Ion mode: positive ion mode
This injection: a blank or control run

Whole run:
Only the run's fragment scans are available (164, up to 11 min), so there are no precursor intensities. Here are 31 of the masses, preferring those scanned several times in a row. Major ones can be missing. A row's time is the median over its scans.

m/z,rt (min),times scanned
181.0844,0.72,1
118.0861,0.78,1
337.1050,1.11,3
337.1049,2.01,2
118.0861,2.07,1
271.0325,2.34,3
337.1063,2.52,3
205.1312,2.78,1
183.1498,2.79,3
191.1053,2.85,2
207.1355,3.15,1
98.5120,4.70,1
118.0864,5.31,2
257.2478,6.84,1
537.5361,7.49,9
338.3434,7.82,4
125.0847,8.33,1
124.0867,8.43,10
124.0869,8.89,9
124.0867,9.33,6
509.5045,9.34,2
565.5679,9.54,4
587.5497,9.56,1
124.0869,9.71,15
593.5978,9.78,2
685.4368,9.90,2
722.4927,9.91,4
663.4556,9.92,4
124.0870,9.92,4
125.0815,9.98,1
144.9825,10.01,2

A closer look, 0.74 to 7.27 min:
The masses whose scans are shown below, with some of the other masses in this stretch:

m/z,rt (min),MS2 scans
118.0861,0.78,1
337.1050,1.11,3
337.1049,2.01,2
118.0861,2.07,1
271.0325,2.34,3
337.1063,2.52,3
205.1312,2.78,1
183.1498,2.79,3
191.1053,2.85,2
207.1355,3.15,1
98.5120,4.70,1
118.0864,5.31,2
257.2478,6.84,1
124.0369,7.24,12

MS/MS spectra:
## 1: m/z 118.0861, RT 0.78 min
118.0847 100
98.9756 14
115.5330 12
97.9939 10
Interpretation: Tentative composition C5H12NO2+. A better scan would help confirm this.

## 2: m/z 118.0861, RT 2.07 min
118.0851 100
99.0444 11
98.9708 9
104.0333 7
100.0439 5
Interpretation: Tentative composition C5H12NO2+.

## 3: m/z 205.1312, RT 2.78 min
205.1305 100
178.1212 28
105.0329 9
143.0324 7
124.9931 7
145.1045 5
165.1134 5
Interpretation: Composition C10H18N2NaO+; not identified further. A better scan would help confirm this.
Annotated peaks:
205.1305 precursor
178.1212 C9H17NNaO+ (loss of HCN)
105.0329 C7H5O+

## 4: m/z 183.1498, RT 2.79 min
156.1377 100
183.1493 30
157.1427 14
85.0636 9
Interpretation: Likely formula C10H18N2O ([M+H]+, ion C10H19N2O+). A better scan would help confirm this.
Annotated peaks:
183.1493 precursor
156.1377 C9H18NO+ (loss of HCN)
85.0636 C5H9O+ (loss of C5H10N2)

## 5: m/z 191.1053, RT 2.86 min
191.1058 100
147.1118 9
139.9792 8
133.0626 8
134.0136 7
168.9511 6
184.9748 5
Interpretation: Tentative composition C12H15O2+. A better scan would help confirm this.

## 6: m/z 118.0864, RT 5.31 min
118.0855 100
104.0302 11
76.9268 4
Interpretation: Tentative composition C5H12NO2+. A better scan would help confirm this.

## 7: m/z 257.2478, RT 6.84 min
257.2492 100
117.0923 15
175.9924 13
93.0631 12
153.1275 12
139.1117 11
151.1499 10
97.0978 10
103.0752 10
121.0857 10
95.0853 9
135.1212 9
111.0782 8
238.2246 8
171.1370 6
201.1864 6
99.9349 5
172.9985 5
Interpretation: Likely formula C16H32O2 ([M+H]+, ion C16H33O2+).

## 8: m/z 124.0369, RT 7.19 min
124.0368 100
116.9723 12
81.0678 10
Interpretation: Tentative composition C4H7NNaO2+. A better scan would help confirm this.

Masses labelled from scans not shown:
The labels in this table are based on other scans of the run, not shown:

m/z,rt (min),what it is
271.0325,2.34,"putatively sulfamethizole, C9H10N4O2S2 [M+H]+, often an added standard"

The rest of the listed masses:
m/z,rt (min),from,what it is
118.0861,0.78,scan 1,tentatively C5H12NO2+
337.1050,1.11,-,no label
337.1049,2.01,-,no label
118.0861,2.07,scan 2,tentatively C5H12NO2+
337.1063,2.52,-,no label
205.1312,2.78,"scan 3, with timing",probably [M+Na]+ of the molecule that gives 183.1498 (C10H18N2O)
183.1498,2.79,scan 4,probably C10H18N2O [M+H]+
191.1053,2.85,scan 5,tentatively C12H15O2+
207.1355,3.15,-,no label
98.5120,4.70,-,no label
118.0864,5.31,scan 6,tentatively C5H12NO2+
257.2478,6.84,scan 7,probably C16H32O2 [M+H]+
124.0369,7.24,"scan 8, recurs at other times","tentatively C4H7NNaO2+ (perhaps background, or a peak's tail)"

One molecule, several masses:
- At 2.79 min, 2 masses probably come from one molecule, C10H18N2O: 183.1498 [M+H]+ and 205.1312 [M+Na]+.